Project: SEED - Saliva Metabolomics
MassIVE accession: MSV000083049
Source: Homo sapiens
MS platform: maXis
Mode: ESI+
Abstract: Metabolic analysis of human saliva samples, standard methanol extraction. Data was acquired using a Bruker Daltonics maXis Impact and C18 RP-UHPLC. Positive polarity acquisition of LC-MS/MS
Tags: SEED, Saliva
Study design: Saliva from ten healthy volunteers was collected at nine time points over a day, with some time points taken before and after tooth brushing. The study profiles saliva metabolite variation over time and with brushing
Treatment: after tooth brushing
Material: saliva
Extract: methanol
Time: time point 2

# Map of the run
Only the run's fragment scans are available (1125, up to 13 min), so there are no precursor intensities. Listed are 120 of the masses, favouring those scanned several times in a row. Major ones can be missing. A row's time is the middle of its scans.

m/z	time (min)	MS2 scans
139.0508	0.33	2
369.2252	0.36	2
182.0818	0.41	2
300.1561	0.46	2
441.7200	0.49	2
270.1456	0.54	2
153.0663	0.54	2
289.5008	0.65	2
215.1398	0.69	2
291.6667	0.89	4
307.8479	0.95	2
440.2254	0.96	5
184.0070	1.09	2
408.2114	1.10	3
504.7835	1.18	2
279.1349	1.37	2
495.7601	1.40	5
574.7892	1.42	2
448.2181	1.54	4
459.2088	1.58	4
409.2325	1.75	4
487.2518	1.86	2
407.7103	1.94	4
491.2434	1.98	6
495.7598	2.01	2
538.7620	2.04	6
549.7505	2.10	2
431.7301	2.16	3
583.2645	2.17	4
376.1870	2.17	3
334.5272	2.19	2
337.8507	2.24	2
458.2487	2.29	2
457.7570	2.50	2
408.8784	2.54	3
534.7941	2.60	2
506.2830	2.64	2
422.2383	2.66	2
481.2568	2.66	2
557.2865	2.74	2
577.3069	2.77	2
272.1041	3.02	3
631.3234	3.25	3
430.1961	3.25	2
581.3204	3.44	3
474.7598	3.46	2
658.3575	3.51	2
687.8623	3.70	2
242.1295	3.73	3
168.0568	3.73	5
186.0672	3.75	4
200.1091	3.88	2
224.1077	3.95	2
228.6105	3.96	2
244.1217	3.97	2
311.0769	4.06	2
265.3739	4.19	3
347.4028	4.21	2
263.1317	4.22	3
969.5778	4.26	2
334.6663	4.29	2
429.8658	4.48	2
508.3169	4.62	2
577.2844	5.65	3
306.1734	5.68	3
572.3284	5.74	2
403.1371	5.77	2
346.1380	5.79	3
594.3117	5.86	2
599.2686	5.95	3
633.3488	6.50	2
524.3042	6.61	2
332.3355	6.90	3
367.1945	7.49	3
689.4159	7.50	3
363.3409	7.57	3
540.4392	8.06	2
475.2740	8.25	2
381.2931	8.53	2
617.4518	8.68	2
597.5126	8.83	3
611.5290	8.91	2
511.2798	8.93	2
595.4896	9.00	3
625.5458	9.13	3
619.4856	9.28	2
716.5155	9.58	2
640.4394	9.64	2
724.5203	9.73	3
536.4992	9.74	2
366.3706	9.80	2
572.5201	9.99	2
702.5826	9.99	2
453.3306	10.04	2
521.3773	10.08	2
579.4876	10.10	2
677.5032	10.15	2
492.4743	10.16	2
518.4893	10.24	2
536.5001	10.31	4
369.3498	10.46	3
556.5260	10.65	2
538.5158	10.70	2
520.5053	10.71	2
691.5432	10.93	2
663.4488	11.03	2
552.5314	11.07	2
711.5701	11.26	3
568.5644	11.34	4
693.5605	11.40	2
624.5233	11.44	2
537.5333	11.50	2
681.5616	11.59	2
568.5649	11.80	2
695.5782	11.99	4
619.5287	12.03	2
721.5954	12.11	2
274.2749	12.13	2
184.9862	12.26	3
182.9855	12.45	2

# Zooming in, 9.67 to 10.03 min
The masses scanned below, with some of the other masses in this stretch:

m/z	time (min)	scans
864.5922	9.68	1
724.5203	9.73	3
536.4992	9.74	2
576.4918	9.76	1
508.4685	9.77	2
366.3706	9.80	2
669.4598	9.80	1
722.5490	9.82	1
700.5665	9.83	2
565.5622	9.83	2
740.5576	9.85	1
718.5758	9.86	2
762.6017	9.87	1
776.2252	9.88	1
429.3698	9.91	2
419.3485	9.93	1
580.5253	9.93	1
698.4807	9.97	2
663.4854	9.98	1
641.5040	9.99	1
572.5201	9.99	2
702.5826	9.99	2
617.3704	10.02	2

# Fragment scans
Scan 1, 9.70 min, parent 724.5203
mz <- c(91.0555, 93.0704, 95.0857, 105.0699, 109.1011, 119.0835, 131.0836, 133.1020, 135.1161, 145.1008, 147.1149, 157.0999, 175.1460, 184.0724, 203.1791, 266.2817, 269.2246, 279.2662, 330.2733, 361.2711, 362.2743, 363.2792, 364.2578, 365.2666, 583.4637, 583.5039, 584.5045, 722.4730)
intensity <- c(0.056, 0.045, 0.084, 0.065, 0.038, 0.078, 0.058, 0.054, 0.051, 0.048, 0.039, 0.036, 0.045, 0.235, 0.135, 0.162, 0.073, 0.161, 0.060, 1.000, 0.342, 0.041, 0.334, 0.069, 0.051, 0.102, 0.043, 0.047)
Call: Best ion formula, uncertain: C41H75NO7P+. This scan alone may not settle the call.
Peak assignments:
m/z 91.0555 C7H7+
m/z 93.0704 C7H9+
m/z 95.0857 C7H11+
m/z 105.0699 C8H9+
m/z 131.0836 C10H11+
m/z 133.1020 C10H13+
m/z 135.1161 C10H15+
m/z 145.1008 C11H13+
m/z 175.1460 C13H19+
m/z 184.0724 C5H15NO4P+
m/z 203.1791 C15H23+
m/z 266.2817 C18H36N+
m/z 269.2246 C20H29+
m/z 279.2662 C19H35O+
m/z 361.2711 C23H37O3+
m/z 364.2578 C18H39NO4P+
m/z 365.2666 C22H37O4+

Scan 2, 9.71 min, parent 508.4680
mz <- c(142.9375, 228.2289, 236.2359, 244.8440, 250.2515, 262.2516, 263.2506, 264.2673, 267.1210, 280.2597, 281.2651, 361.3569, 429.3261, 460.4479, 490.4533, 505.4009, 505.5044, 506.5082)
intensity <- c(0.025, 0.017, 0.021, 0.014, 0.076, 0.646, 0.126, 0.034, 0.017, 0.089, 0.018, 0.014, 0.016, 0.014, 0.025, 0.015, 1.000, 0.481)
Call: Best ion formula, uncertain: C32H62NO3+. Much of the strong signal is not assigned to this ion.

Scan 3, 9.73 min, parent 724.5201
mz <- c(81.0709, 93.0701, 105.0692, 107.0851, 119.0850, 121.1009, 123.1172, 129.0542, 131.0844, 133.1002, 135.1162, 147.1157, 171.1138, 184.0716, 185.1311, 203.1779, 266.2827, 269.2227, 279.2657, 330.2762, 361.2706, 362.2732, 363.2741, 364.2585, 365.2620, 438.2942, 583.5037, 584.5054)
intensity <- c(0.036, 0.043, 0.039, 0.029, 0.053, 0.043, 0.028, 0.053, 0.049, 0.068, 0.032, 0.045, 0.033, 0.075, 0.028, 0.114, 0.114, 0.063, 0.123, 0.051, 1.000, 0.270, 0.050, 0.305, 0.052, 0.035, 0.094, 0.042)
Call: Ion formula C41H75NO7P+; adduct and structure open. Likely class: Glycerophospholipids.
Peak assignments:
m/z 93.0701 C7H9+
m/z 119.0850 C9H11+
m/z 121.1009 C9H13+
m/z 129.0542 C6H9O3+
m/z 131.0844 C10H11+
m/z 133.1002 C10H13+
m/z 147.1157 C11H15+
m/z 184.0716 C5H15NO4P+
m/z 203.1779 C15H23+
m/z 266.2827 C18H36N+
m/z 279.2657 C19H35O+
m/z 361.2706 C23H37O3+
m/z 364.2585 C18H39NO4P+

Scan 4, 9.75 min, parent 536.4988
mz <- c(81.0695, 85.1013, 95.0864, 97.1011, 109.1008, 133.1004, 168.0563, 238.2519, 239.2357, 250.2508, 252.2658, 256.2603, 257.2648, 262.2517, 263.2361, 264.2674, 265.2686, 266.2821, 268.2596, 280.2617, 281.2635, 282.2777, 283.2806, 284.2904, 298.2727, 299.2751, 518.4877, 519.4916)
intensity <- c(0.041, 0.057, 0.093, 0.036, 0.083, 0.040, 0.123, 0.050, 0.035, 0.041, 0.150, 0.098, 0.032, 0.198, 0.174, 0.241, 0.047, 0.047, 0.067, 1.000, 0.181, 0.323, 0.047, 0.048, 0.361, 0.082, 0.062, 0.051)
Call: Likely formula C34H65NO3 ([M+H]+, ion C34H66NO3+).
Peak assignments:
m/z 81.0695 C6H9+
m/z 85.1013 C6H13+
m/z 95.0864 C7H11+
m/z 109.1008 C8H13+
m/z 133.1004 C10H13+
m/z 238.2519 C16H32N+
m/z 250.2508 C17H32N+
m/z 252.2658 C17H34N+
m/z 256.2603 C16H34NO+
m/z 262.2517 C18H32N+
m/z 263.2361 C18H31O+
m/z 264.2674 C18H34N+
m/z 266.2821 C18H36N+
m/z 280.2617 C18H34NO+
m/z 282.2777 C18H36NO+
m/z 298.2727 C18H36NO2+
m/z 518.4877 C34H64NO2+ (H2O lost)

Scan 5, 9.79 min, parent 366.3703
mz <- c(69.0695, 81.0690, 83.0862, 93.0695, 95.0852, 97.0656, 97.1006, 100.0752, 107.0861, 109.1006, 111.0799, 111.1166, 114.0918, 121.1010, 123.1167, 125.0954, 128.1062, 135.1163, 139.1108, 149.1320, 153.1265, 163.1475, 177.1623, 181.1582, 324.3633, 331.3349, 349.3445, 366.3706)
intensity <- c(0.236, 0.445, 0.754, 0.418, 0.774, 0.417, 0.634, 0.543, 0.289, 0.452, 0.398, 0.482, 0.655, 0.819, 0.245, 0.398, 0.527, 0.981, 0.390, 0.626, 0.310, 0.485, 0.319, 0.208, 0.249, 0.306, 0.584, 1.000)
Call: A weak lead: FA 24:1 amide, C24H47NO, [M+H]+.
Peak assignments:
m/z 69.0695 C5H9+
m/z 81.0690 C6H9+
m/z 83.0862 C6H11+
m/z 93.0695 C7H9+
m/z 95.0852 C7H11+
m/z 97.0656 C6H9O+
m/z 97.1006 C7H13+
m/z 100.0752 C5H10NO+
m/z 107.0861 C8H11+
m/z 109.1006 C8H13+
m/z 111.0799 C7H11O+
m/z 111.1166 C8H15+
m/z 114.0918 C6H12NO+
m/z 121.1010 C9H13+
m/z 123.1167 C9H15+
m/z 125.0954 C8H13O+
m/z 128.1062 C7H14NO+
m/z 135.1163 C10H15+
m/z 139.1108 C9H15O+
m/z 149.1320 C11H17+
m/z 153.1265 C10H17O+
m/z 163.1475 C12H19+
m/z 177.1623 C13H21+
m/z 181.1582 C12H21O+
m/z 324.3633 C22H46N+ (C2H2O lost)
m/z 331.3349 C24H43+ (H2O + NH3 lost)
m/z 349.3445 C24H45O+ (NH3 lost)
m/z 366.3706 C24H48NO+ (precursor)

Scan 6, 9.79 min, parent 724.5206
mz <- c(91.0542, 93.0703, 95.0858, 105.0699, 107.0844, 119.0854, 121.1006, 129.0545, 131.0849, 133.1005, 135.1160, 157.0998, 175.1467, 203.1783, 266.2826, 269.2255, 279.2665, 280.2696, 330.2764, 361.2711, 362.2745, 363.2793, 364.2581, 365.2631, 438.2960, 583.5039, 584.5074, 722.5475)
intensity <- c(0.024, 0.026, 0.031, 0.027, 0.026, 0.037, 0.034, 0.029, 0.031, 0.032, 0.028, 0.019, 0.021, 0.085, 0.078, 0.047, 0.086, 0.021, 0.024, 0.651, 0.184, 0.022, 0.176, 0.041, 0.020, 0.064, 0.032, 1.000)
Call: Ion formula C41H75NO7P+; adduct and structure open.

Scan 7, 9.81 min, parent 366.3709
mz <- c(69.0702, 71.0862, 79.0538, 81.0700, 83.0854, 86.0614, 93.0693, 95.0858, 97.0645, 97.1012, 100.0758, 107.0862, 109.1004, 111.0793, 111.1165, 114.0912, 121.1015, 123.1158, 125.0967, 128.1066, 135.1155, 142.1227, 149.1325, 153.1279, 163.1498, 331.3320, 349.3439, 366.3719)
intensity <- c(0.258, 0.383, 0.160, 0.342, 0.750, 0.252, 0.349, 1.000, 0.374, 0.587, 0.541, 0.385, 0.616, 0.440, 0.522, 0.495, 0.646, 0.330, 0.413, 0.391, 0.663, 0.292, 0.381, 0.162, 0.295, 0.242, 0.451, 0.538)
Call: A weak lead: FA 24:1 amide, C24H47NO, [M+H]+.
Peak assignments:
m/z 69.0702 C5H9+
m/z 71.0862 C5H11+
m/z 79.0538 C6H7+
m/z 81.0700 C6H9+
m/z 83.0854 C6H11+
m/z 86.0614 C4H8NO+
m/z 93.0693 C7H9+
m/z 95.0858 C7H11+
m/z 97.0645 C6H9O+
m/z 97.1012 C7H13+
m/z 100.0758 C5H10NO+
m/z 107.0862 C8H11+
m/z 109.1004 C8H13+
m/z 111.0793 C7H11O+
m/z 111.1165 C8H15+
m/z 114.0912 C6H12NO+
m/z 121.1015 C9H13+
m/z 123.1158 C9H15+
m/z 125.0967 C8H13O+
m/z 128.1066 C7H14NO+
m/z 135.1155 C10H15+
m/z 142.1227 C8H16NO+
m/z 149.1325 C11H17+
m/z 153.1279 C10H17O+
m/z 163.1498 C12H19+
m/z 331.3320 C24H43+ (H2O + NH3 lost)
m/z 349.3439 C24H45O+ (NH3 lost)
m/z 366.3719 C24H48NO+ (precursor)

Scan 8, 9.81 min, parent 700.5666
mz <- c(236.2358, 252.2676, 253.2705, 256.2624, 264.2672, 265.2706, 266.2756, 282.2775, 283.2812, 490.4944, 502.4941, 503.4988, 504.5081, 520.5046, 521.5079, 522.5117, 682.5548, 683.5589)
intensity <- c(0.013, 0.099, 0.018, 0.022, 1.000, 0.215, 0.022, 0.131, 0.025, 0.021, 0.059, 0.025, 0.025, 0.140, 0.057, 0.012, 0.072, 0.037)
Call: Probably HexCer 34:1;O2, C40H77NO8, as [M+H]+.
Peak assignments:
m/z 252.2676 C17H34N+
m/z 264.2672 C18H34N+
m/z 282.2775 C18H36NO+
m/z 502.4941 C34H64NO+
m/z 520.5046 C34H66NO2+
m/z 682.5548 C40H76NO7+ (H2O lost)

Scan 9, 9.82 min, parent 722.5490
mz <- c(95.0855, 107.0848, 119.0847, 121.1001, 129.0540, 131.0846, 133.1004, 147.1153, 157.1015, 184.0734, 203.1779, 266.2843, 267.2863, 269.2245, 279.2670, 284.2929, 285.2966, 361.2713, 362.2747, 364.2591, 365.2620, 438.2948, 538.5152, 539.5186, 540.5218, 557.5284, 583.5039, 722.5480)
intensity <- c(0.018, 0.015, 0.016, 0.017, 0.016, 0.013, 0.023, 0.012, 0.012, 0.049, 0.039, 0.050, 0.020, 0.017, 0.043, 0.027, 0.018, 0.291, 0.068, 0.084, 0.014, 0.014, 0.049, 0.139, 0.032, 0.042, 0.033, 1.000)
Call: Elutes with scan 8, and together they fit one molecule, C40H77NO8, as [M+H]+ there and [M+Na]+ here. A weak lead: HexCer 34:1;O2, C40H77NO8, [M+Na]+.
Peak assignments:
m/z 95.0855 C7H11+
m/z 157.1015 C12H13+
m/z 266.2843 C18H36N+
m/z 284.2929 C18H38NO+
m/z 538.5152 C34H68NO3+
m/z 722.5480 C40H77NNaO8+ (precursor)

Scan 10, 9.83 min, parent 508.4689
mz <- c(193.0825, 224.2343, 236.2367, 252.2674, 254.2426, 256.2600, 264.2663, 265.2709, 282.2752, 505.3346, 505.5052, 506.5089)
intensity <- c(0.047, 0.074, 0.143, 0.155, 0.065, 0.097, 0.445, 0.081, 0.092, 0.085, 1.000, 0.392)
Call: Best ion formula, uncertain: C32H62NO3+. Much of the strong signal is not assigned to this ion.

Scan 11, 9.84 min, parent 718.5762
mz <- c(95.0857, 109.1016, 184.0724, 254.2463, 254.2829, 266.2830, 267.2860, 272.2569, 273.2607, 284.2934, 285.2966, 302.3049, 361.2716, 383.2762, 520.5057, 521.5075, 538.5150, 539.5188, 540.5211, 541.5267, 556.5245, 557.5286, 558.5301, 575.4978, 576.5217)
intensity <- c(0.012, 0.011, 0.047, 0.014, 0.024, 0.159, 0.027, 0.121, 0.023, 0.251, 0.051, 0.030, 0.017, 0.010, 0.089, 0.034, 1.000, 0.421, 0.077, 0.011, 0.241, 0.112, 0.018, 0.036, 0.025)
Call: Best ion formula, uncertain: C40H80NO9+. This scan alone may not settle the call.
Peak assignments:
m/z 266.2830 C18H36N+
m/z 272.2569 C16H34NO2+
m/z 284.2934 C18H38NO+
m/z 520.5057 C34H66NO2+
m/z 538.5150 C34H68NO3+
m/z 556.5245 C34H70NO4+

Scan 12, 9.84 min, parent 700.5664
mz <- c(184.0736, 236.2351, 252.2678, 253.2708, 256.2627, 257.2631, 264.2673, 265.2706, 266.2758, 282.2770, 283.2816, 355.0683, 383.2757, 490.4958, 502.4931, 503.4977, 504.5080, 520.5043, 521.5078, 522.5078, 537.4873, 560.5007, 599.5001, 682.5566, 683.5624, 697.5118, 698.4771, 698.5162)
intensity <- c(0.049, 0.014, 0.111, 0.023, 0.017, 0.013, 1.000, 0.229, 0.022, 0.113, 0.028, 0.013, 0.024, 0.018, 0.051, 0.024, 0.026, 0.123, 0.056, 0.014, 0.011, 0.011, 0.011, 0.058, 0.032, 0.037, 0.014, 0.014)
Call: Probably HexCer 34:1;O2, C40H77NO8, as [M+H]+.
Peak assignments:
m/z 252.2678 C17H34N+
m/z 264.2673 C18H34N+
m/z 282.2770 C18H36NO+
m/z 502.4931 C34H64NO+
m/z 520.5043 C34H66NO2+
m/z 682.5566 C40H76NO7+ (H2O lost)

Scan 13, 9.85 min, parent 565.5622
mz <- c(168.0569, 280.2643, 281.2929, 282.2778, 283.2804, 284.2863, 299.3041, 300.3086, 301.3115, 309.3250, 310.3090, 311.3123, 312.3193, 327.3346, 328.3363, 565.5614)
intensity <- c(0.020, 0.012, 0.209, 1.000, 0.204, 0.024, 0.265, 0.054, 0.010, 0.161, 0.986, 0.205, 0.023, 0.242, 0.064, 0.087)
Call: Likely N-[2-(hexadecanoylamino)ethyl]octadecanamide, CCCCCCCCCCCCCCCCCC(=O)NCCNC(=O)CCCCCCCCCCCCCCC or a close isomer (C36H72N2O2, [M+H]+). Likely class: Fatty Acyls.
Peak assignments:
m/z 281.2929 C18H37N2+
m/z 282.2778 C18H36NO+
m/z 299.3041 C18H39N2O+
m/z 309.3250 C20H41N2+
m/z 310.3090 C20H40NO+
m/z 327.3346 C20H43N2O+
m/z 565.5614 C36H73N2O2+ (precursor)

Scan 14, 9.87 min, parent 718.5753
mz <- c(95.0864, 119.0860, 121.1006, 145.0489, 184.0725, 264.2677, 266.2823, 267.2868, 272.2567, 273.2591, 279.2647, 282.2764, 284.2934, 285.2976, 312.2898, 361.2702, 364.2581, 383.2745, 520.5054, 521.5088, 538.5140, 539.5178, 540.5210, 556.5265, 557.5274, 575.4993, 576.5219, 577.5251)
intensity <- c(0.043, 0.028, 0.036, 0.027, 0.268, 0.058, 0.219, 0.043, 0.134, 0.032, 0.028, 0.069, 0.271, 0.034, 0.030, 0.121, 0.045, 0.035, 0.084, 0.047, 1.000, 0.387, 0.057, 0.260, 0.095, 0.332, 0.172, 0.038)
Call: Likely formula C40H79NO9 ([M+H]+, ion C40H80NO9+). This scan alone may not settle the call.
Peak assignments:
m/z 95.0864 C7H11+
m/z 264.2677 C18H34N+
m/z 266.2823 C18H36N+
m/z 272.2567 C16H34NO2+
m/z 282.2764 C18H36NO+
m/z 284.2934 C18H38NO+
m/z 361.2702 C23H37O3+
m/z 520.5054 C34H66NO2+
m/z 521.5088 C38H65+
m/z 538.5140 C34H68NO3+
m/z 556.5265 C34H70NO4+
m/z 575.4993 C37H67O4+
m/z 576.5219 C33H70NO6+

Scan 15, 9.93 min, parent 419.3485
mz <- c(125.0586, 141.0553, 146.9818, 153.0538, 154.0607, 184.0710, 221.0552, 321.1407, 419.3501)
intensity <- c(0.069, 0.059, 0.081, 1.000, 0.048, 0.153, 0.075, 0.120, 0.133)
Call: Best ion formula, uncertain: C27H47O3+. This scan alone may not settle the call.
Peak assignments:
m/z 125.0586 C7H9O2+
m/z 141.0553 C7H9O3+
m/z 153.0538 C8H9O3+
m/z 419.3501 C27H47O3+ (precursor)

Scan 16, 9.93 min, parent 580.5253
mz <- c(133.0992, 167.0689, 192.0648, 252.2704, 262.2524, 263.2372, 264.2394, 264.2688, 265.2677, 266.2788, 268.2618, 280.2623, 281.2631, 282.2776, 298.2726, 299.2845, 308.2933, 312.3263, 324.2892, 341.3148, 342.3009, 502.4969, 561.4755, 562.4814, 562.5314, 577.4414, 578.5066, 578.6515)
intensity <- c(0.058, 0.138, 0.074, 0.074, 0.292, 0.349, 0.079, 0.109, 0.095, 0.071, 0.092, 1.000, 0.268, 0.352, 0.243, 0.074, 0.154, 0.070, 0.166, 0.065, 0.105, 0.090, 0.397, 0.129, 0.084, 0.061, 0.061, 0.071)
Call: Likely formula C36H69NO4 ([M+H]+, ion C36H70NO4+).
Peak assignments:
m/z 133.0992 C10H13+
m/z 167.0689 C9H11O3+
m/z 252.2704 C17H34N+
m/z 262.2524 C18H32N+
m/z 263.2372 C18H31O+
m/z 264.2688 C18H34N+
m/z 268.2618 C17H34NO+
m/z 280.2623 C18H34NO+
m/z 282.2776 C18H36NO+
m/z 298.2726 C18H36NO2+
m/z 308.2933 C20H38NO+
m/z 312.3263 C20H42NO+
m/z 324.2892 C20H38NO2+
m/z 342.3009 C20H40NO3+
m/z 502.4969 C34H64NO+ (C2H6O3 lost)

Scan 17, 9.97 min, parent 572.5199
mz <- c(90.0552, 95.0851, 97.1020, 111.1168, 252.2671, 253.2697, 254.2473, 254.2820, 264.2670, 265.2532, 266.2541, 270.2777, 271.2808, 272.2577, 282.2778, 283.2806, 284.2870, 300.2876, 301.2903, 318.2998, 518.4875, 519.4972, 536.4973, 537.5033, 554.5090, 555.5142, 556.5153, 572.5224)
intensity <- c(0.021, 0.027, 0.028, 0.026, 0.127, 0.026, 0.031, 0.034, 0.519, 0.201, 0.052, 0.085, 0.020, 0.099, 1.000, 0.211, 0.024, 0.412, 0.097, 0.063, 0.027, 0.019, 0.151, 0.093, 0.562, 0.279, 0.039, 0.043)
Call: Likely formula C34H69NO5 ([M+H]+, ion C34H70NO5+).
Peak assignments:
m/z 252.2671 C17H34N+
m/z 264.2670 C18H34N+
m/z 265.2532 C18H33O+
m/z 270.2777 C17H36NO+
m/z 272.2577 C16H34NO2+
m/z 282.2778 C18H36NO+
m/z 300.2876 C18H38NO2+
m/z 318.2998 C18H40NO3+
m/z 536.4973 C34H66NO3+ (2 H2O lost)
m/z 554.5090 C34H68NO4+ (H2O lost)
m/z 572.5224 C34H70NO5+ (precursor)

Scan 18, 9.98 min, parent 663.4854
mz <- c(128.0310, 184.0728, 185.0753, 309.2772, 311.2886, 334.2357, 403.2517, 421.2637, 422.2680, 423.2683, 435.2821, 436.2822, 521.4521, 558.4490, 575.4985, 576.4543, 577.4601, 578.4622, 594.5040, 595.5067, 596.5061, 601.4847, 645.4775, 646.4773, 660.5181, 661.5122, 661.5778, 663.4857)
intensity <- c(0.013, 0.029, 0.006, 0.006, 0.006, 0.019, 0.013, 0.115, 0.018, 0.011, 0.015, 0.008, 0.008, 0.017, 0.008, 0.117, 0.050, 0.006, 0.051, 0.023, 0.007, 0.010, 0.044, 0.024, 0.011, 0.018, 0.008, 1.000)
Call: Likely formula C36H68N2O7 ([M+Na]+, ion C36H68N2NaO7+). Likely class: Carboxylic acids and derivatives.
Peak assignments:
m/z 128.0310 C3H7NNaO3+
m/z 421.2637 C21H38N2NaO5+
m/z 435.2821 C22H40N2NaO5+
m/z 576.4543 C33H63NNaO5+ (C3H5NO2 lost)
m/z 594.5040 C36H68NO5+ (NNaO2 lost)
m/z 645.4775 C36H66N2NaO6+ (H2O lost)
m/z 663.4857 C36H68N2NaO7+ (precursor)
Ranked candidates for C36H68N2O7 [M+Na]+:
CC(C)CCCCCCCCCCCC(=O)OC(CCCCCCCCCCC(C)C)CC(=O)NCC(=O)NC(CO)C(=O)O, p=27%
Topostin D (D640), CCCCCCCCCCCCCC(CC(=O)NCC(=O)NC(CO)C(=O)O)OC(=O)CCCCCCCCCCCC(C)C, p=6%
CC(C)CCCCCCCCCCCC(CC(=O)NCC(=O)NC(CO)C(=O)O)OC(=O)CCCCCCCCCCC(C)C (in silico), p=6%
CCCCCCCCCCCCCC(=O)OC(CCCCCCCC)CCCCCCCC(=O)NCC(=O)NC(CO)C(=O)O, p=5%
NAGlySer 15:0/16:0, CCCCCCCCCCCCCCC(=O)OC(CCCCCCCC)CCCCCCC(=O)NCC(=O)NC(CO)C(=O)O, p=4%
other, p=52%

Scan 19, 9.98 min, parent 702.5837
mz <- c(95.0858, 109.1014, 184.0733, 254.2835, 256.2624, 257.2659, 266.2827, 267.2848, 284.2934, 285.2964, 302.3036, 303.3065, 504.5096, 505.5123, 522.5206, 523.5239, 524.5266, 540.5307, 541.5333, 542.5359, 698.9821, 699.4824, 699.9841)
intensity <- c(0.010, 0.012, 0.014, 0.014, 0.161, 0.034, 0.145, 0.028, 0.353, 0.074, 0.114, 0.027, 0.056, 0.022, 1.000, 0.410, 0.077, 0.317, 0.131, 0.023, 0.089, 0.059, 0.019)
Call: A weak lead: HexCer 34:0;O2, C40H79NO8, [M+H]+.
Peak assignments:
m/z 256.2624 C16H34NO+
m/z 266.2827 C18H36N+
m/z 284.2934 C18H38NO+
m/z 302.3036 C18H40NO2+
m/z 504.5096 C34H66NO+
m/z 522.5206 C34H68NO2+
m/z 540.5307 C34H70NO3+

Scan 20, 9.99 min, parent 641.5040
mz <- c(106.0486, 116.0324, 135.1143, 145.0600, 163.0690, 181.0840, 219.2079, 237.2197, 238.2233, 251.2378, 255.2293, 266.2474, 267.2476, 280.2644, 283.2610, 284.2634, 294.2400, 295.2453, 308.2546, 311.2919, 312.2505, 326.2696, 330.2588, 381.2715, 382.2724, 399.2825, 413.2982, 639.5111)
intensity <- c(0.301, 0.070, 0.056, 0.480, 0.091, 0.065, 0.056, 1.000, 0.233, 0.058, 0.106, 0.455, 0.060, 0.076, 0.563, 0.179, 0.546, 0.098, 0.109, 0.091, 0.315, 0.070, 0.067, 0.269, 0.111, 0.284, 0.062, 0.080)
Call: Appears at about the same time as scan 18, and the two masses fit one molecule, C36H68N2O7, as [M+Na]+ there and [M+H]+ here. That would make the ion C36H69N2O7+.
Peak assignments:
m/z 106.0486 C3H8NO3+
m/z 116.0324 C4H6NO3+
m/z 135.1143 C5H15N2O2+
m/z 145.0600 C5H9N2O3+
m/z 219.2079 C11H27N2O2+
m/z 237.2197 C16H29O+
m/z 251.2378 C17H31O+
m/z 255.2293 C16H31O2+
m/z 266.2474 C17H32NO+
m/z 280.2644 C18H34NO+
m/z 283.2610 C18H35O2+
m/z 294.2400 C18H32NO2+
m/z 308.2546 C19H34NO2+
m/z 311.2919 C20H39O2+
m/z 312.2505 C18H34NO3+
m/z 326.2696 C19H36NO3+
m/z 399.2825 C21H39N2O5+
m/z 413.2982 C22H41N2O5+
Ranked candidates for C36H68N2O7 [M+H]+:
CCCCCCCCCCCCCC(=O)OC(CCCCCCCC)CCCCCCCC(=O)NCC(=O)NC(CO)C(=O)O, p=10%
NAGlySer 15:0/16:0, CCCCCCCCCCCCCCC(=O)OC(CCCCCCCC)CCCCCCC(=O)NCC(=O)NC(CO)C(=O)O, p=8%
CC(C)CCCCCCCCCCCC(=O)OC(CCCCCCCCCCC(C)C)CC(=O)NCC(=O)NC(CO)C(=O)O, p=7%
Topostin D (D640), CCCCCCCCCCCCCC(CC(=O)NCC(=O)NC(CO)C(=O)O)OC(=O)CCCCCCCCCCCC(C)C, p=4%
other, p=71%

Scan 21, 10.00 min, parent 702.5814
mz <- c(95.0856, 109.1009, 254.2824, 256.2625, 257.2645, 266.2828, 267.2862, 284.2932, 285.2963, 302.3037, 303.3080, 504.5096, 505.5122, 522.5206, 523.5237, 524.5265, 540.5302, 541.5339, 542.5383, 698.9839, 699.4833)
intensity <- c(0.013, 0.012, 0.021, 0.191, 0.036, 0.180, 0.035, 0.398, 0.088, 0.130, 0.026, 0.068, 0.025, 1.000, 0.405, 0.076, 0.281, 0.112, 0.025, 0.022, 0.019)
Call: A weak lead: HexCer 34:0;O2, C40H79NO8, [M+H]+.
Peak assignments:
m/z 256.2625 C16H34NO+
m/z 266.2828 C18H36N+
m/z 284.2932 C18H38NO+
m/z 302.3037 C18H40NO2+
m/z 504.5096 C34H66NO+
m/z 522.5206 C34H68NO2+
m/z 540.5302 C34H70NO3+

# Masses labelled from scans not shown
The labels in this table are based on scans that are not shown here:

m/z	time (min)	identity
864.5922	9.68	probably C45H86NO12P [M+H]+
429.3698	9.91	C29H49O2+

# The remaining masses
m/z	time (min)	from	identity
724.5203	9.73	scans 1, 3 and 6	tentatively C41H75NO7P+
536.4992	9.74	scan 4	probably C34H65NO3 [M+H]+
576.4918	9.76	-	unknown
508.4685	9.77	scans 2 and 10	tentatively C32H62NO3+ (the spectrum may be mixed)
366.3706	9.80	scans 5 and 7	tentatively FA 24:1 amide, C24H47NO [M+H]+, usually a lab contaminant
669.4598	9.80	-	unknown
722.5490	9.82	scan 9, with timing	probably [M+Na]+ of the molecule that gives 700.5665 (likely HexCer 34:1;O2)
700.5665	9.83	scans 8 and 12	likely HexCer 34:1;O2, C40H77NO8 [M+H]+
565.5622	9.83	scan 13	likely N-[2-(hexadecanoylamino)ethyl]octadecanamide or an isomer, C36H72N2O2 [M+H]+, usually a lab contaminant
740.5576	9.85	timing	probably [M+Na]+ of the molecule that gives 718.5758 (C40H79NO9)
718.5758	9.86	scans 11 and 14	probably C40H79NO9 [M+H]+
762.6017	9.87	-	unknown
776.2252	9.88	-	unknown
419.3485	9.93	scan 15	tentatively C27H47O3+
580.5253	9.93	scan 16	probably C36H69NO4 [M+H]+
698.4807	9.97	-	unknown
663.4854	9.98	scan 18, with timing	probably [M+Na]+ of the molecule that gives 641.5040 (C36H68N2O7)
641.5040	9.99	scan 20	probably C36H68N2O7 [M+H]+
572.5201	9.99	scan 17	probably C34H69NO5 [M+H]+
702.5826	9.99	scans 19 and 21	tentatively HexCer 34:0;O2, C40H79NO8 [M+H]+
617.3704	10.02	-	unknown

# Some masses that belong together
- At 9.83 min, 2 masses probably come from one molecule, likely HexCer 34:1;O2 (C40H77NO8): 700.5665 [M+H]+ and 722.5490 [M+Na]+.
- At 9.86 min, 2 masses probably come from one molecule, C40H79NO9: 718.5758 [M+H]+ and 740.5576 [M+Na]+.
- At 9.99 min, 2 masses probably come from one molecule, C36H68N2O7: 641.5040 [M+H]+ and 663.4854 [M+Na]+.